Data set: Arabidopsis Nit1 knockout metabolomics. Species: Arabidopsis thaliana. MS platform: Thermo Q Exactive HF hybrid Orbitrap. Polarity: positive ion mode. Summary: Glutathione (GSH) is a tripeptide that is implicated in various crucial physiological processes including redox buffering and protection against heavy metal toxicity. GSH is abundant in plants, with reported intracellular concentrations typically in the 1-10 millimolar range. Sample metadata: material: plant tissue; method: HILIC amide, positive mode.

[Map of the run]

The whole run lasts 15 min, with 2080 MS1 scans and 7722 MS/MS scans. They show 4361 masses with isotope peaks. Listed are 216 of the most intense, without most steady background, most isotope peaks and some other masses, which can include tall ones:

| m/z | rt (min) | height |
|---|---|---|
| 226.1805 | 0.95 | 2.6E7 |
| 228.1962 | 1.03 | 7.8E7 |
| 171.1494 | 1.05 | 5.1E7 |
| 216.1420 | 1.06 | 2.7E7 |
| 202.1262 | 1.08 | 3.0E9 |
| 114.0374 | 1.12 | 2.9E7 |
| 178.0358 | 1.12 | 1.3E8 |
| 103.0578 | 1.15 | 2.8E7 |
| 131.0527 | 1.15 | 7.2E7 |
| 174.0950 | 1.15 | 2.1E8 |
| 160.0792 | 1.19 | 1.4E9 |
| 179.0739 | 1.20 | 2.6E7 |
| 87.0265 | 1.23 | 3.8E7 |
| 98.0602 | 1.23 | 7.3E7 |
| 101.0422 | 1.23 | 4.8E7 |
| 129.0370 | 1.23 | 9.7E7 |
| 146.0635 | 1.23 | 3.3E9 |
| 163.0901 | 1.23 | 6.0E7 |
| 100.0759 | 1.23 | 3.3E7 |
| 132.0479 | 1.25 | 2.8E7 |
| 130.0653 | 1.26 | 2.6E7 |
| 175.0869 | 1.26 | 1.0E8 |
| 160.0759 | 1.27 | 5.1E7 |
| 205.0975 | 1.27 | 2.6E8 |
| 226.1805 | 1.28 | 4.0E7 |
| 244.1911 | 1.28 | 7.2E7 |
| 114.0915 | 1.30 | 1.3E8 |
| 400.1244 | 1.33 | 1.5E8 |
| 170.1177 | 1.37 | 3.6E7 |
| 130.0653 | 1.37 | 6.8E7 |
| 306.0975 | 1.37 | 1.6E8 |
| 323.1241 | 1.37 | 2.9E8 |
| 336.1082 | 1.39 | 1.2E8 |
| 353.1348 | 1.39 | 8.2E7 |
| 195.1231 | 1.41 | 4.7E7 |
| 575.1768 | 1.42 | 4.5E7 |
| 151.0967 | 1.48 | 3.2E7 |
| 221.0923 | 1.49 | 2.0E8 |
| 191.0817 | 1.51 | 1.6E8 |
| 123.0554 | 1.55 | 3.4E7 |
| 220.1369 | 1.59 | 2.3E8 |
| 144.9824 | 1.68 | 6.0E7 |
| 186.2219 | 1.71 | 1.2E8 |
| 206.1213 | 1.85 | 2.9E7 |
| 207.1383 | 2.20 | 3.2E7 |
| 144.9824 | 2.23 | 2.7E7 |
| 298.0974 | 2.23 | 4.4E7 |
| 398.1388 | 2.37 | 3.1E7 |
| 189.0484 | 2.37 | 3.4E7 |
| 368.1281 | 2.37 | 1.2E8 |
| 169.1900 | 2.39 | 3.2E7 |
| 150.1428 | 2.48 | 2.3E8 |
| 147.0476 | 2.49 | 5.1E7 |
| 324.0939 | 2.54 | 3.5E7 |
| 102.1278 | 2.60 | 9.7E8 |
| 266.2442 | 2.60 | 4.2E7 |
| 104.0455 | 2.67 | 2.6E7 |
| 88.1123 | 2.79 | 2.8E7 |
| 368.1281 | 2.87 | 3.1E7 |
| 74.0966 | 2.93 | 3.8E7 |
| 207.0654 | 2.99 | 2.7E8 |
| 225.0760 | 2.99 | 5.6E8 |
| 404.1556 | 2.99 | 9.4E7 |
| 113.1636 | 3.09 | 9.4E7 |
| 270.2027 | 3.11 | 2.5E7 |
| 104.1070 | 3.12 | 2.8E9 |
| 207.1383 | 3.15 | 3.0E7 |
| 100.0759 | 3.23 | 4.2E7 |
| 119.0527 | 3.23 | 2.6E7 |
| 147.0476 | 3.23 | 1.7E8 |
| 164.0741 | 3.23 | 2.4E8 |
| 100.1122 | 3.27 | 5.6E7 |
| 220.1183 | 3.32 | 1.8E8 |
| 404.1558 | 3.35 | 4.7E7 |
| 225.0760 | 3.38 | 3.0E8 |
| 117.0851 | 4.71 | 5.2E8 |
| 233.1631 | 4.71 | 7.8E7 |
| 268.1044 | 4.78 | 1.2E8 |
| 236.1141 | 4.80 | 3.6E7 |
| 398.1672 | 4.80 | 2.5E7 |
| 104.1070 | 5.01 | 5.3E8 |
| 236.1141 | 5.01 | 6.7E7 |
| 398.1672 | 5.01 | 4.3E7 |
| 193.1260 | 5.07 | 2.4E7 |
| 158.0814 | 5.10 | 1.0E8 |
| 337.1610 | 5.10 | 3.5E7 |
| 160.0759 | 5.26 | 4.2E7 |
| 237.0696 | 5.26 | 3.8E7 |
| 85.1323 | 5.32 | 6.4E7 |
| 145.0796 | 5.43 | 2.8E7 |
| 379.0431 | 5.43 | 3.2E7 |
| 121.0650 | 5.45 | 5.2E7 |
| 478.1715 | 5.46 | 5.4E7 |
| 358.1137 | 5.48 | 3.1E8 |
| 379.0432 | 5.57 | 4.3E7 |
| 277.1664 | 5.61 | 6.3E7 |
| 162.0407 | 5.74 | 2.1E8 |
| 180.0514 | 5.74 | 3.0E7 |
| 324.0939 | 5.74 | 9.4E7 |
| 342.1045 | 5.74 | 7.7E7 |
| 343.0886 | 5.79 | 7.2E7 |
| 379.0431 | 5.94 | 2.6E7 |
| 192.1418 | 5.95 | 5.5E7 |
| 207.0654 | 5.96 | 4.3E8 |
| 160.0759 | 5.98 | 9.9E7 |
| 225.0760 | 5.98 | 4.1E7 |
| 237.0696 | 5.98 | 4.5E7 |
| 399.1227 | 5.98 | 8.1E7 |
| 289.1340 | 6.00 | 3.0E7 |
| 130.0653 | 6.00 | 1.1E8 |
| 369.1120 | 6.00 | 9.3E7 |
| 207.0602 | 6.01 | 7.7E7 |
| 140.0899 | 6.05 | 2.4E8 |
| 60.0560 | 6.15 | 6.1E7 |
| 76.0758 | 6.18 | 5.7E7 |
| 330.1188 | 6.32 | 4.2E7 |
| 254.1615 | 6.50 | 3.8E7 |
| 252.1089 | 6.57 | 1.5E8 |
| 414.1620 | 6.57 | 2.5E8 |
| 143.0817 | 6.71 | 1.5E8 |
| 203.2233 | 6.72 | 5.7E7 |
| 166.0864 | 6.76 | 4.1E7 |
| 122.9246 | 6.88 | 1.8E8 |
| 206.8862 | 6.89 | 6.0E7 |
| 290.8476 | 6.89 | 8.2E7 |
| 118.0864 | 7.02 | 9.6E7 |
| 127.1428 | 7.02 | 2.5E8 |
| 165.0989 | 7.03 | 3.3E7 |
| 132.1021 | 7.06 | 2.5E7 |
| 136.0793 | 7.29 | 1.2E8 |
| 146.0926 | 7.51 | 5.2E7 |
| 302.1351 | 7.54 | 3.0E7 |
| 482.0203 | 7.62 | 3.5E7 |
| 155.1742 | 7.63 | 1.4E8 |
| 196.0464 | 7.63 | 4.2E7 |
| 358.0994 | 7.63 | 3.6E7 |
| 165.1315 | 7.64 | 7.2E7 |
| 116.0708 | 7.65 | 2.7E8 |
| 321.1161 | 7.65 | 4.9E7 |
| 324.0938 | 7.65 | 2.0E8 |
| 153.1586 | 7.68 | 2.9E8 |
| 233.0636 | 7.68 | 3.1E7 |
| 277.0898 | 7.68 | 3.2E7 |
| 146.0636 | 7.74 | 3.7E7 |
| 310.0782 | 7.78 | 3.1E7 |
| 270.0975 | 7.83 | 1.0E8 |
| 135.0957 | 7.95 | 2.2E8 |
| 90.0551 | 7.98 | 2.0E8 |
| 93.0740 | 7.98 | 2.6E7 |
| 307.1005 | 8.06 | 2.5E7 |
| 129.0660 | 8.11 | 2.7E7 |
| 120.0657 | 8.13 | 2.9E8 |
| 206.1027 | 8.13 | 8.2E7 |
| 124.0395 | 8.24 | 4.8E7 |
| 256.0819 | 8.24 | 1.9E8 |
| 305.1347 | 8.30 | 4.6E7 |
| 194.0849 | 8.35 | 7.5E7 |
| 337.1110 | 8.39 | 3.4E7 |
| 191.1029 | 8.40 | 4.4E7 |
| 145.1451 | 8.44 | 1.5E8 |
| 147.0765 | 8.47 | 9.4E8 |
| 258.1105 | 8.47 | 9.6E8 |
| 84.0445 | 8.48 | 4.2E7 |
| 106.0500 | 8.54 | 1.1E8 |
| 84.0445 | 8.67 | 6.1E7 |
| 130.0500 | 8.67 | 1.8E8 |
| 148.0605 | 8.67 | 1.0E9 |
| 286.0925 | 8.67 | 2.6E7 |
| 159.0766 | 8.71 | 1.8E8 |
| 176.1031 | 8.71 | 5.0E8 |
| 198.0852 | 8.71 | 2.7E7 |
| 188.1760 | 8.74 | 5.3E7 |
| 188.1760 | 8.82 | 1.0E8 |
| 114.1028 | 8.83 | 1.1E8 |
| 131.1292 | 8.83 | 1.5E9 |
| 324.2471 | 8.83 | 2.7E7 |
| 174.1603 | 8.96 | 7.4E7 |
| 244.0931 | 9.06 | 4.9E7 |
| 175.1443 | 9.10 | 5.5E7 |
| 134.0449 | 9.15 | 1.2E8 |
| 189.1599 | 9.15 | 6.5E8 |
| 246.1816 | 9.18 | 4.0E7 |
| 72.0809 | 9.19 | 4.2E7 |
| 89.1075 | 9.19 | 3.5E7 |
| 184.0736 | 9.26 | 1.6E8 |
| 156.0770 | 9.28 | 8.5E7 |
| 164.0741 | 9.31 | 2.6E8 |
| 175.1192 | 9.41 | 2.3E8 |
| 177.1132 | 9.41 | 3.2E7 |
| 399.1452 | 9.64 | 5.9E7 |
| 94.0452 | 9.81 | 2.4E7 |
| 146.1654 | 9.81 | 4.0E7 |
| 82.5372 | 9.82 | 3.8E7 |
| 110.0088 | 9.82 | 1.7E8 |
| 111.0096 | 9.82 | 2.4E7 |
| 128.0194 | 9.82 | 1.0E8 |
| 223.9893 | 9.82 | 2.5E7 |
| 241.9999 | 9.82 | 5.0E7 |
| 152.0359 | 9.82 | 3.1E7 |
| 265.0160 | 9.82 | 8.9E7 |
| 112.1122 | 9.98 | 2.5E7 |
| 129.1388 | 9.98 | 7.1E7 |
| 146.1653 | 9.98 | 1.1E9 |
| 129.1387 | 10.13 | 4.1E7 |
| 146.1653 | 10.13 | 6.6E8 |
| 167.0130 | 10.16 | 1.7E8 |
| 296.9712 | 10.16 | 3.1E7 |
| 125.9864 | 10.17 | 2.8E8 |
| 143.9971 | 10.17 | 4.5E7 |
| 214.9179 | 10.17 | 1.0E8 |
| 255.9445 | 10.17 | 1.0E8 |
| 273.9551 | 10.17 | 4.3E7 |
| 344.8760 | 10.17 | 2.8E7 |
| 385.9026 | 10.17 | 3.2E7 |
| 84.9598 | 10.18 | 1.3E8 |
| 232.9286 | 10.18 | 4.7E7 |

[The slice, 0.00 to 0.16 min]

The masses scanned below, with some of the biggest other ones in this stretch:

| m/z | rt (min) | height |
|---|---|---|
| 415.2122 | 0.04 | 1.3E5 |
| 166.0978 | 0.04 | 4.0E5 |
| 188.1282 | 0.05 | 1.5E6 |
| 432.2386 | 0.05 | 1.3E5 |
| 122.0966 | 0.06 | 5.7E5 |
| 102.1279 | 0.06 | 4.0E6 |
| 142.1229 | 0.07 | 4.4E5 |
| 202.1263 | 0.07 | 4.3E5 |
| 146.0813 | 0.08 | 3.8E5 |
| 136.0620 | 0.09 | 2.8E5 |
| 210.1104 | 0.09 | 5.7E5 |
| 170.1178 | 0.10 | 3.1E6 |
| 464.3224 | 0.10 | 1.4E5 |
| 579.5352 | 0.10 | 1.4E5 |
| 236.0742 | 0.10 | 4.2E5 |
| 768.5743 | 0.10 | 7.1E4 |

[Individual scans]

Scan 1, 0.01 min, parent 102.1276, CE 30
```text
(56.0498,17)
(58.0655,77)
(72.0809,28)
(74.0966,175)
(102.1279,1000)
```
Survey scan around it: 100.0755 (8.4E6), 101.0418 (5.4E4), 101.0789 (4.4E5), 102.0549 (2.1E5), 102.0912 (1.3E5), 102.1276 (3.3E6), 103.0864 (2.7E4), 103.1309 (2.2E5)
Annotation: Likely formula C6H15N ([M+H]+, ion C6H16N+). Likely class: Organonitrogen compounds.
Structure candidates for C6H15N [M+H]+, most likely first:
  45% Triethylamine, CCN(CC)CC
  55% other
Peaks:
  m/z 58.0655 C3H8N+ (loss of C3H8)
  m/z 72.0809 C4H10N+ (loss of C2H6)
  m/z 74.0966 C4H12N+ (loss of C2H4)
  m/z 102.1279 precursor

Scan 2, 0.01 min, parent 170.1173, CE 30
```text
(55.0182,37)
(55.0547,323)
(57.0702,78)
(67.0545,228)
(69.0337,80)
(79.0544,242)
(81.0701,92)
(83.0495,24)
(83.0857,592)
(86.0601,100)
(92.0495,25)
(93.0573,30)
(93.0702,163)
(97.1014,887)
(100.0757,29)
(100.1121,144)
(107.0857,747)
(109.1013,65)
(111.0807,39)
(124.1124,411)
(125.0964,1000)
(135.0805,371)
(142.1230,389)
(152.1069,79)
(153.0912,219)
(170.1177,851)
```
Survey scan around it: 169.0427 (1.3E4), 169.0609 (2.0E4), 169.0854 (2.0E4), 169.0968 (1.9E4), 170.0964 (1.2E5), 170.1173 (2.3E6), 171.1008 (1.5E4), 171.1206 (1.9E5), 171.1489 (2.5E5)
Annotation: The ion is C9H16NO2+.
Peaks:
  m/z 55.0547 C4H7+ (loss of C5H9NO2)
  m/z 57.0702 C4H9+ (loss of C5H7NO2)
  m/z 67.0545 C5H7+ (loss of C4H9NO2)
  m/z 69.0337 C4H5O+ (loss of C5H11NO)
  m/z 79.0544 C6H7+ (loss of C3H9NO2)
  m/z 81.0701 C6H9+ (loss of C3H7NO2)
  m/z 83.0857 C6H11+ (loss of C3H5NO2)
  m/z 86.0601 C4H8NO+ (loss of C5H8O)
  m/z 93.0702 C7H9+ (loss of C2H7NO2)
  m/z 97.1014 C7H13+ (loss of C2H3NO2)
  m/z 100.1121 C6H14N+ (loss of C3H2O2)
  m/z 107.0857 C8H11+ (loss of CH5NO2)
  m/z 109.1013 C8H13+ (loss of CH3NO2)
  m/z 124.1124 C8H14N+ (loss of CH2O2)
  m/z 125.0964 C8H13O+ (loss of CH3NO)
  m/z 135.0805 C9H11O+ (loss of H2O + NH3)
  m/z 142.1230 C8H16NO+ (loss of CO)
  m/z 152.1069 C9H14NO+ (loss of H2O)
  m/z 153.0912 C9H13O2+ (loss of NH3)
  m/z 170.1177 precursor

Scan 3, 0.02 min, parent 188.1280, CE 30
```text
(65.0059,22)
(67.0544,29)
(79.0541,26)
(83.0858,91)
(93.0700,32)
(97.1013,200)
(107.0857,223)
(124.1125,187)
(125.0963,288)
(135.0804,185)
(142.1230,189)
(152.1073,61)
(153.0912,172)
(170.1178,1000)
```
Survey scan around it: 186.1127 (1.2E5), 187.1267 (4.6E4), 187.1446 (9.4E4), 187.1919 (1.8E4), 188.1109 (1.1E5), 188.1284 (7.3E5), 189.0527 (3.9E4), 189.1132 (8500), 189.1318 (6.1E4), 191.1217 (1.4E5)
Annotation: Likely formula C9H17NO3 ([M+H]+, ion C9H18NO3+). Likely class: Fatty Acyls.
Structure candidates for C9H17NO3 [M+H]+, most likely first:
  35% 9-amino-9-oxononanoic acid, NC(=O)CCCCCCCC(=O)O
  7% 8-amino-7-oxononanoic acid, CC(N)C(=O)CCCCCC(=O)O
  5% 8-amino-2-methyl-8-oxooctanoic acid, CC(CCCCCC(N)=O)C(=O)O
  53% other
Peaks:
  m/z 83.0858 C6H11+ (loss of C3H7NO3)
  m/z 97.1013 C7H13+ (loss of C2H5NO3)
  m/z 107.0857 C8H11+
  m/z 124.1125 C8H14N+ (loss of CH2O2 + H2O)
  m/z 125.0963 C8H13O+ (loss of CH5NO2)
  m/z 135.0804 C9H11O+ (loss of 2 H2O + NH3)
  m/z 142.1230 C8H16NO+ (loss of CH2O2)
  m/z 152.1073 C9H14NO+ (loss of 2 H2O)
  m/z 153.0912 C9H13O2+ (loss of H2O + NH3)
  m/z 170.1178 C9H16NO2+ (loss of H2O)

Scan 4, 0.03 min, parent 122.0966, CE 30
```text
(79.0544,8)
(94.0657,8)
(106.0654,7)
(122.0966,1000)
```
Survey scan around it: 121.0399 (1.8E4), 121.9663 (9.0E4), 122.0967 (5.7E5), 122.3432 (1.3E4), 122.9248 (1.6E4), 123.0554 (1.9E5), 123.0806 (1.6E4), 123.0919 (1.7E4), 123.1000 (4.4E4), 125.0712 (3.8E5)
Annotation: Likely formula C8H11N ([M+H]+, ion C8H12N+).
Structure candidates for C8H11N [M+H]+, most likely first:
  13% 5-Ethyl-2-methylpyridine, CCc1ccc(C)nc1
  10% 2-Ethylaniline, CCc1ccccc1N
  5% 4-ethylaniline, CCc1ccc(N)cc1
  72% other
Peaks:
  m/z 79.0544 C6H7+ (loss of C2H5N)
  m/z 94.0657 C6H8N+ (loss of C2H4)
  m/z 106.0654 C7H8N+ (loss of CH4)
  m/z 122.0966 precursor

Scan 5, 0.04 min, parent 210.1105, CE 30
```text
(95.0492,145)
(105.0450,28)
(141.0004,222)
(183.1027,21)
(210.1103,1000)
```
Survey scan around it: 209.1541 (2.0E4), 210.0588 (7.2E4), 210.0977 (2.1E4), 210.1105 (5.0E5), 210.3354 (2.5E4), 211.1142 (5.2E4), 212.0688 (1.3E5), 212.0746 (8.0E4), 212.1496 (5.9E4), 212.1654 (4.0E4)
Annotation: The ion is C9H17NNaO3+. Another ion of the same compound would help confirm this.

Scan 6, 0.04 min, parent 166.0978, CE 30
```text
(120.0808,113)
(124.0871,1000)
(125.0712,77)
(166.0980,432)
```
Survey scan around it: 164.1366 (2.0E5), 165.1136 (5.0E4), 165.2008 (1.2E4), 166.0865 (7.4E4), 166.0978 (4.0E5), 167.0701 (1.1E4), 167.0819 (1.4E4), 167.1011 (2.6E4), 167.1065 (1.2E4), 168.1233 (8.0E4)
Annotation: Likely formula C8H11N3O ([M+H]+, ion C8H12N3O+).
Peaks:
  m/z 124.0871 C6H10N3+ (loss of C2H2O)
  m/z 125.0712 C6H9N2O+ (loss of C2H3N)
  m/z 166.0980 precursor

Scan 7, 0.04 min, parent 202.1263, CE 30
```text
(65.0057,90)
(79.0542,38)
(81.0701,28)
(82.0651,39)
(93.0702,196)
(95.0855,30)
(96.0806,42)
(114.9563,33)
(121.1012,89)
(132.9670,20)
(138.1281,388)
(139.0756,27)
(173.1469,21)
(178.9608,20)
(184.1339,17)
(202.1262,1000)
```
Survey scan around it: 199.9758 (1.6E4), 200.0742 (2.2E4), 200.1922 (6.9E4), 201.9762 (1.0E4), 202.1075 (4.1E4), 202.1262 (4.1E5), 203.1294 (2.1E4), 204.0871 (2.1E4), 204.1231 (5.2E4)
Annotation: 9-methanesulfinylnonanenitrile, C[S+]([O-])CCCCCCCCC#N or a close isomer (C10H19NOS, [M+H]+). Likely class: Sulfoxides.
Structure candidates for C10H19NOS [M+H]+, most likely first:
  47% 9-methanesulfinylnonanenitrile, C[S+]([O-])CCCCCCCCC#N
  53% other
Peaks:
  m/z 65.0057 CH5OS+ (loss of C9H15N)
  m/z 79.0542 C6H7+
  m/z 81.0701 C6H9+ (loss of C4H11NOS)
  m/z 82.0651 C5H8N+ (loss of C5H12OS)
  m/z 93.0702 C7H9+
  m/z 95.0855 C7H11+ (loss of C3H9NOS)
  m/z 96.0806 C6H10N+ (loss of C4H10OS)
  m/z 121.1012 C9H13+
  m/z 138.1281 C9H16N+ (loss of CH4OS)
  m/z 202.1262 precursor

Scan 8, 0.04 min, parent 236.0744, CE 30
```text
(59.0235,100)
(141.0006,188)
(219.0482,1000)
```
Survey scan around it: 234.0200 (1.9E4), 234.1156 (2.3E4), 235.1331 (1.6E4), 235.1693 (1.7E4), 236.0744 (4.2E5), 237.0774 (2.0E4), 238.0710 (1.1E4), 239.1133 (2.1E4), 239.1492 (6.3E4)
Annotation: The ion is C12H14NO2S+.
Peaks:
  m/z 141.0006 C6H5O2S+ (loss of C6H9N)
  m/z 219.0482 C12H11O2S+ (loss of NH3)

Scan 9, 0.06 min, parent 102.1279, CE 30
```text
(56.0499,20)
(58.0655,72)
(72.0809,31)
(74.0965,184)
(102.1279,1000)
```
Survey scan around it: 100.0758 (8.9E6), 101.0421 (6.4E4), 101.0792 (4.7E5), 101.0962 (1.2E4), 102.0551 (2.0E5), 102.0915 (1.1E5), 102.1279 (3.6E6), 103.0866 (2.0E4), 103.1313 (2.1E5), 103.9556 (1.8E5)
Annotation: Likely formula C6H15N ([M+H]+, ion C6H16N+). Likely class: Organonitrogen compounds.
Structure candidates for C6H15N [M+H]+, most likely first:
  45% Triethylamine, CCN(CC)CC
  55% other
Peaks:
  m/z 58.0655 C3H8N+ (loss of C3H8)
  m/z 72.0809 C4H10N+ (loss of C2H6)
  m/z 74.0965 C4H12N+ (loss of C2H4)
  m/z 102.1279 precursor

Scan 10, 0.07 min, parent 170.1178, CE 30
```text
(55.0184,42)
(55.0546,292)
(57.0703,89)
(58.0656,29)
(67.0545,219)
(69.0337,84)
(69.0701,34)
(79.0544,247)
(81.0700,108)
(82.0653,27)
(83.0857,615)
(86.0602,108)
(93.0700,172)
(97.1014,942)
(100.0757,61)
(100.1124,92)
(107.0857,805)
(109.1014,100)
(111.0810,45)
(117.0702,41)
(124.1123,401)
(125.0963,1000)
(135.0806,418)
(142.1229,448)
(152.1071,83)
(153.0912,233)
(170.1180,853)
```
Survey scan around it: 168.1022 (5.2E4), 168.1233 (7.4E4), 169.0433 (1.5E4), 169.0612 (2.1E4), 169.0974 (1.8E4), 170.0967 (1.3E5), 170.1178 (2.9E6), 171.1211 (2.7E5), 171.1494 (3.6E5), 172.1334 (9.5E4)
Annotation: The ion is C9H16NO2+.
Peaks:
  m/z 55.0184 C3H3O+ (loss of C6H13NO)
  m/z 55.0546 C4H7+ (loss of C5H9NO2)
  m/z 57.0703 C4H9+ (loss of C5H7NO2)
  m/z 67.0545 C5H7+ (loss of C4H9NO2)
  m/z 69.0337 C4H5O+ (loss of C5H11NO)
  m/z 79.0544 C6H7+ (loss of C3H9NO2)
  m/z 81.0700 C6H9+ (loss of C3H7NO2)
  m/z 83.0857 C6H11+ (loss of C3H5NO2)
  m/z 86.0602 C4H8NO+ (loss of C5H8O)
  m/z 93.0700 C7H9+ (loss of C2H7NO2)
  m/z 97.1014 C7H13+ (loss of C2H3NO2)
  m/z 100.0757 C5H10NO+ (loss of C4H6O)
  m/z 100.1124 C6H14N+ (loss of C3H2O2)
  m/z 107.0857 C8H11+ (loss of CH5NO2)
  m/z 109.1014 C8H13+ (loss of CH3NO2)
  m/z 111.0810 C7H11O+ (loss of C2H5NO)
  m/z 117.0702 C9H9+ (loss of 2 H2O + NH3)
  m/z 124.1123 C8H14N+ (loss of CH2O2)
  m/z 125.0963 C8H13O+ (loss of CH3NO)
  m/z 135.0806 C9H11O+ (loss of H2O + NH3)
  m/z 142.1229 C8H16NO+ (loss of CO)
  m/z 152.1071 C9H14NO+ (loss of H2O)
  m/z 153.0912 C9H13O2+ (loss of NH3)
  m/z 170.1180 precursor

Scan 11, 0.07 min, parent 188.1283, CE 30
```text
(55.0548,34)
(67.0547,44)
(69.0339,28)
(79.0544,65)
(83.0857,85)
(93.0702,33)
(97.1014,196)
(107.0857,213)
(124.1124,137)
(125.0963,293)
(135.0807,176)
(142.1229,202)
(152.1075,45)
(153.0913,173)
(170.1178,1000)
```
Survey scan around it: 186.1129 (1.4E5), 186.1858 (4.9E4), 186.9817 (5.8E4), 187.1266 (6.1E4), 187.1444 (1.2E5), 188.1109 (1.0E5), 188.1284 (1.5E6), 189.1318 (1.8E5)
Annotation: Likely formula C9H17NO3 ([M+H]+, ion C9H18NO3+). Likely class: Fatty Acyls.
Structure candidates for C9H17NO3 [M+H]+, most likely first:
  35% 9-amino-9-oxononanoic acid, NC(=O)CCCCCCCC(=O)O
  7% 8-amino-7-oxononanoic acid, CC(N)C(=O)CCCCCC(=O)O
  5% 8-amino-2-methyl-8-oxooctanoic acid, CC(CCCCCC(N)=O)C(=O)O
  53% other
Peaks:
  m/z 67.0547 C5H7+ (loss of C4H11NO3)
  m/z 79.0544 C6H7+
  m/z 83.0857 C6H11+ (loss of C3H7NO3)
  m/z 97.1014 C7H13+ (loss of C2H5NO3)
  m/z 107.0857 C8H11+
  m/z 124.1124 C8H14N+ (loss of CH2O2 + H2O)
  m/z 125.0963 C8H13O+ (loss of CH5NO2)
  m/z 135.0807 C9H11O+ (loss of 2 H2O + NH3)
  m/z 142.1229 C8H16NO+ (loss of CH2O2)
  m/z 152.1075 C9H14NO+ (loss of 2 H2O)
  m/z 153.0913 C9H13O2+ (loss of H2O + NH3)
  m/z 170.1178 C9H16NO2+ (loss of H2O)

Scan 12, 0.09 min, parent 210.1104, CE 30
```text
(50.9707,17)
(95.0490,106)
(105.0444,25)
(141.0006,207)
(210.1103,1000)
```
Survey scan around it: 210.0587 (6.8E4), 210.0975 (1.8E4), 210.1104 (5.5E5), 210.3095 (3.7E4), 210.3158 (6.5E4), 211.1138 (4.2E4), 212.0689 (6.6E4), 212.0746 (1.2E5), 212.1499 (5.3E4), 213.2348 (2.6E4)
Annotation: The ion is C9H17NNaO3+. Another ion of the same compound would help confirm this.

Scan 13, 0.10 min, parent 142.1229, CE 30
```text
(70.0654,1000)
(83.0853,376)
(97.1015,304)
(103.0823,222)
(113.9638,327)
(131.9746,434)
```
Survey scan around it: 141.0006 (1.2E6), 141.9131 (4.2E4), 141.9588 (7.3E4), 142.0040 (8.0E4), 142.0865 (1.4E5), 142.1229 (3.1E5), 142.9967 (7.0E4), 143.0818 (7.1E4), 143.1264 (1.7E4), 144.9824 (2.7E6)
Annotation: The ion is C8H16NO+.
Structure candidates for C8H17NO2 [M+H-H2O]+, most likely first:
  14% Pregabalin, CC(C)CC(CN)CC(=O)O
  86% other
Peaks:
  m/z 70.0654 C4H8N+ (loss of C4H8O)
  m/z 83.0853 C6H11+ (loss of C2H5NO)
  m/z 97.1015 C7H13+ (loss of CH3NO)

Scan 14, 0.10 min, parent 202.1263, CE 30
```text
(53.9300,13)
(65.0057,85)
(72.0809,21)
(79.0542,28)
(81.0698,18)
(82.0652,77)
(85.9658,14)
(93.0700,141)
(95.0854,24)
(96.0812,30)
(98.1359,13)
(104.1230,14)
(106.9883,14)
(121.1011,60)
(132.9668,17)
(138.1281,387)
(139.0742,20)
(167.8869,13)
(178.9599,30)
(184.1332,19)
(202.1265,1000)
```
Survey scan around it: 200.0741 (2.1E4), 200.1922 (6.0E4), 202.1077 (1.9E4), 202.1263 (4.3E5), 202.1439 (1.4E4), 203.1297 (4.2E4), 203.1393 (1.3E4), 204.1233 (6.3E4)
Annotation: 9-methanesulfinylnonanenitrile, C[S+]([O-])CCCCCCCCC#N or a close isomer (C10H19NOS, [M+H]+). Likely class: Sulfoxides.
Structure candidates for C10H19NOS [M+H]+, most likely first:
  47% 9-methanesulfinylnonanenitrile, C[S+]([O-])CCCCCCCCC#N
  53% other
Peaks:
  m/z 65.0057 CH5OS+ (loss of C9H15N)
  m/z 72.0809 C4H10N+ (loss of C6H10OS)
  m/z 79.0542 C6H7+
  m/z 81.0698 C6H9+ (loss of C4H11NOS)
  m/z 82.0652 C5H8N+ (loss of C5H12OS)
  m/z 93.0700 C7H9+
  m/z 95.0854 C7H11+ (loss of C3H9NOS)
  m/z 96.0812 C6H10N+ (loss of C4H10OS)
  m/z 121.1011 C9H13+
  m/z 138.1281 C9H16N+ (loss of CH4OS)
  m/z 202.1265 precursor

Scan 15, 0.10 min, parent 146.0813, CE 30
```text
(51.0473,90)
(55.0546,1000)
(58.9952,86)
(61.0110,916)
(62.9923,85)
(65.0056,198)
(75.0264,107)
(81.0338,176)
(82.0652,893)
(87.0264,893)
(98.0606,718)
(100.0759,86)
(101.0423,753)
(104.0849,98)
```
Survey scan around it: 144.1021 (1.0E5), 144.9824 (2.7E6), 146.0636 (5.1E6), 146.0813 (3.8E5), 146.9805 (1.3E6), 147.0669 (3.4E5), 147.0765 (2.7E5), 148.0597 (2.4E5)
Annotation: [M+H]+ of C6H11NO3; a weak lead is N-Isobutyrylglycine, CC(C)C(=O)NCC(=O)O or something close to it. The spectrum may be mixed.

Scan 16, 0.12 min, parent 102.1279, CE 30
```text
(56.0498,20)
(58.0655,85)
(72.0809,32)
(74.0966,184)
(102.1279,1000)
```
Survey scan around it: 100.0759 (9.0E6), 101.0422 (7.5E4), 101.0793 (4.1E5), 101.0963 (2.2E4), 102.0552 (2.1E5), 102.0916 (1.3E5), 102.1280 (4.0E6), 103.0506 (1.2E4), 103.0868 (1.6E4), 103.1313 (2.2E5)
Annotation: Likely formula C6H15N ([M+H]+, ion C6H16N+). Likely class: Organonitrogen compounds.
Structure candidates for C6H15N [M+H]+, most likely first:
  45% Triethylamine, CCN(CC)CC
  55% other
Peaks:
  m/z 58.0655 C3H8N+ (loss of C3H8)
  m/z 72.0809 C4H10N+ (loss of C2H6)
  m/z 74.0966 C4H12N+ (loss of C2H4)
  m/z 102.1279 precursor

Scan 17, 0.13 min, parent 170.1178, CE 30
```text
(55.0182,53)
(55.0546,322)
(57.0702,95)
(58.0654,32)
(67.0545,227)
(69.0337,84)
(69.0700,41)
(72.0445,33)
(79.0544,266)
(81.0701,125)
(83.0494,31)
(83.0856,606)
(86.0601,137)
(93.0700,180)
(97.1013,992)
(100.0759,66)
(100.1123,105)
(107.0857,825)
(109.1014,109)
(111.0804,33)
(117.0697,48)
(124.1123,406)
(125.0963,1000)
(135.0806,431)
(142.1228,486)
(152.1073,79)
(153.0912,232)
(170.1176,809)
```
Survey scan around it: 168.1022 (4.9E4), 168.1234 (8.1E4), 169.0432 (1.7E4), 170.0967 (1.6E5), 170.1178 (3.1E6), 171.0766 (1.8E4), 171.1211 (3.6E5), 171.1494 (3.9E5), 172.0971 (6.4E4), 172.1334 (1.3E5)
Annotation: The ion is C9H16NO2+.
Peaks:
  m/z 55.0182 C3H3O+ (loss of C6H13NO)
  m/z 55.0546 C4H7+ (loss of C5H9NO2)
  m/z 57.0702 C4H9+ (loss of C5H7NO2)
  m/z 67.0545 C5H7+ (loss of C4H9NO2)
  m/z 69.0337 C4H5O+ (loss of C5H11NO)
  m/z 69.0700 C5H9+ (loss of C4H7NO2)
  m/z 79.0544 C6H7+ (loss of C3H9NO2)
  m/z 81.0701 C6H9+ (loss of C3H7NO2)
  m/z 83.0856 C6H11+ (loss of C3H5NO2)
  m/z 86.0601 C4H8NO+ (loss of C5H8O)
  m/z 93.0700 C7H9+ (loss of C2H7NO2)
  m/z 97.1013 C7H13+ (loss of C2H3NO2)
  m/z 100.0759 C5H10NO+ (loss of C4H6O)
  m/z 100.1123 C6H14N+ (loss of C3H2O2)
  m/z 107.0857 C8H11+ (loss of CH5NO2)
  m/z 109.1014 C8H13+ (loss of CH3NO2)
  m/z 117.0697 C9H9+ (loss of 2 H2O + NH3)
  m/z 124.1123 C8H14N+ (loss of CH2O2)
  m/z 125.0963 C8H13O+ (loss of CH3NO)
  m/z 135.0806 C9H11O+ (loss of H2O + NH3)
  m/z 142.1228 C8H16NO+ (loss of CO)
  m/z 152.1073 C9H14NO+ (loss of H2O)
  m/z 153.0912 C9H13O2+ (loss of NH3)
  m/z 170.1176 precursor

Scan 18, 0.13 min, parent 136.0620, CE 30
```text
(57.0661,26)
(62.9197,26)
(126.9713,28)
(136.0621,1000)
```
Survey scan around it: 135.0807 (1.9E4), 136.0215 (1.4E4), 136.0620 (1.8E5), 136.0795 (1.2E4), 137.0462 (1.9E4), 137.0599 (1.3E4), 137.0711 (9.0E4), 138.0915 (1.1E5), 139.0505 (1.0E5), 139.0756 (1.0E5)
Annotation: Best ion formula, uncertain: C5H6N5+.

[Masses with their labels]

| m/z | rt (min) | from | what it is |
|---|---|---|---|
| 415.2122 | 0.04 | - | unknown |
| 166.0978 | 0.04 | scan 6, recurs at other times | probably C8H11N3O [M+H]+ (perhaps background, or a peak's tail) |
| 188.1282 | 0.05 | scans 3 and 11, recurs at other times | probably C9H17NO3 [M+H]+ (perhaps background, or a peak's tail) |
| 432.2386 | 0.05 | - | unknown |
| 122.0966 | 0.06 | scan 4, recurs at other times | probably C8H11N [M+H]+ (perhaps background, or a peak's tail) |
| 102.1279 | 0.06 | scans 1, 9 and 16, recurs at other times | probably C6H15N [M+H]+ (perhaps background, or a peak's tail) |
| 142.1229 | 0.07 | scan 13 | C8H16NO+ |
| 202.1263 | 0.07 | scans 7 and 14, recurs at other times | 9-methanesulfinylnonanenitrile or an isomer, C10H19NOS [M+H]+ (perhaps background, or a peak's tail) |
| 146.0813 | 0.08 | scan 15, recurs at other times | tentatively N-Isobutyrylglycine or an isomer, C6H11NO3 [M+H]+ (the spectrum may be mixed) (perhaps background, or a peak's tail) |
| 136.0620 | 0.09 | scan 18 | tentatively C5H6N5+ |
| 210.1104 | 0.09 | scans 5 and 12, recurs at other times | probably C9H17NNaO3+ (perhaps background, or a peak's tail) |
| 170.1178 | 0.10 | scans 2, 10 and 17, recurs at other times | C9H16NO2+ (perhaps background, or a peak's tail) |
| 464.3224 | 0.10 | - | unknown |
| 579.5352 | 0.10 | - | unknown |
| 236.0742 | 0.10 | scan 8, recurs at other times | C12H14NO2S+ (perhaps background, or a peak's tail) |
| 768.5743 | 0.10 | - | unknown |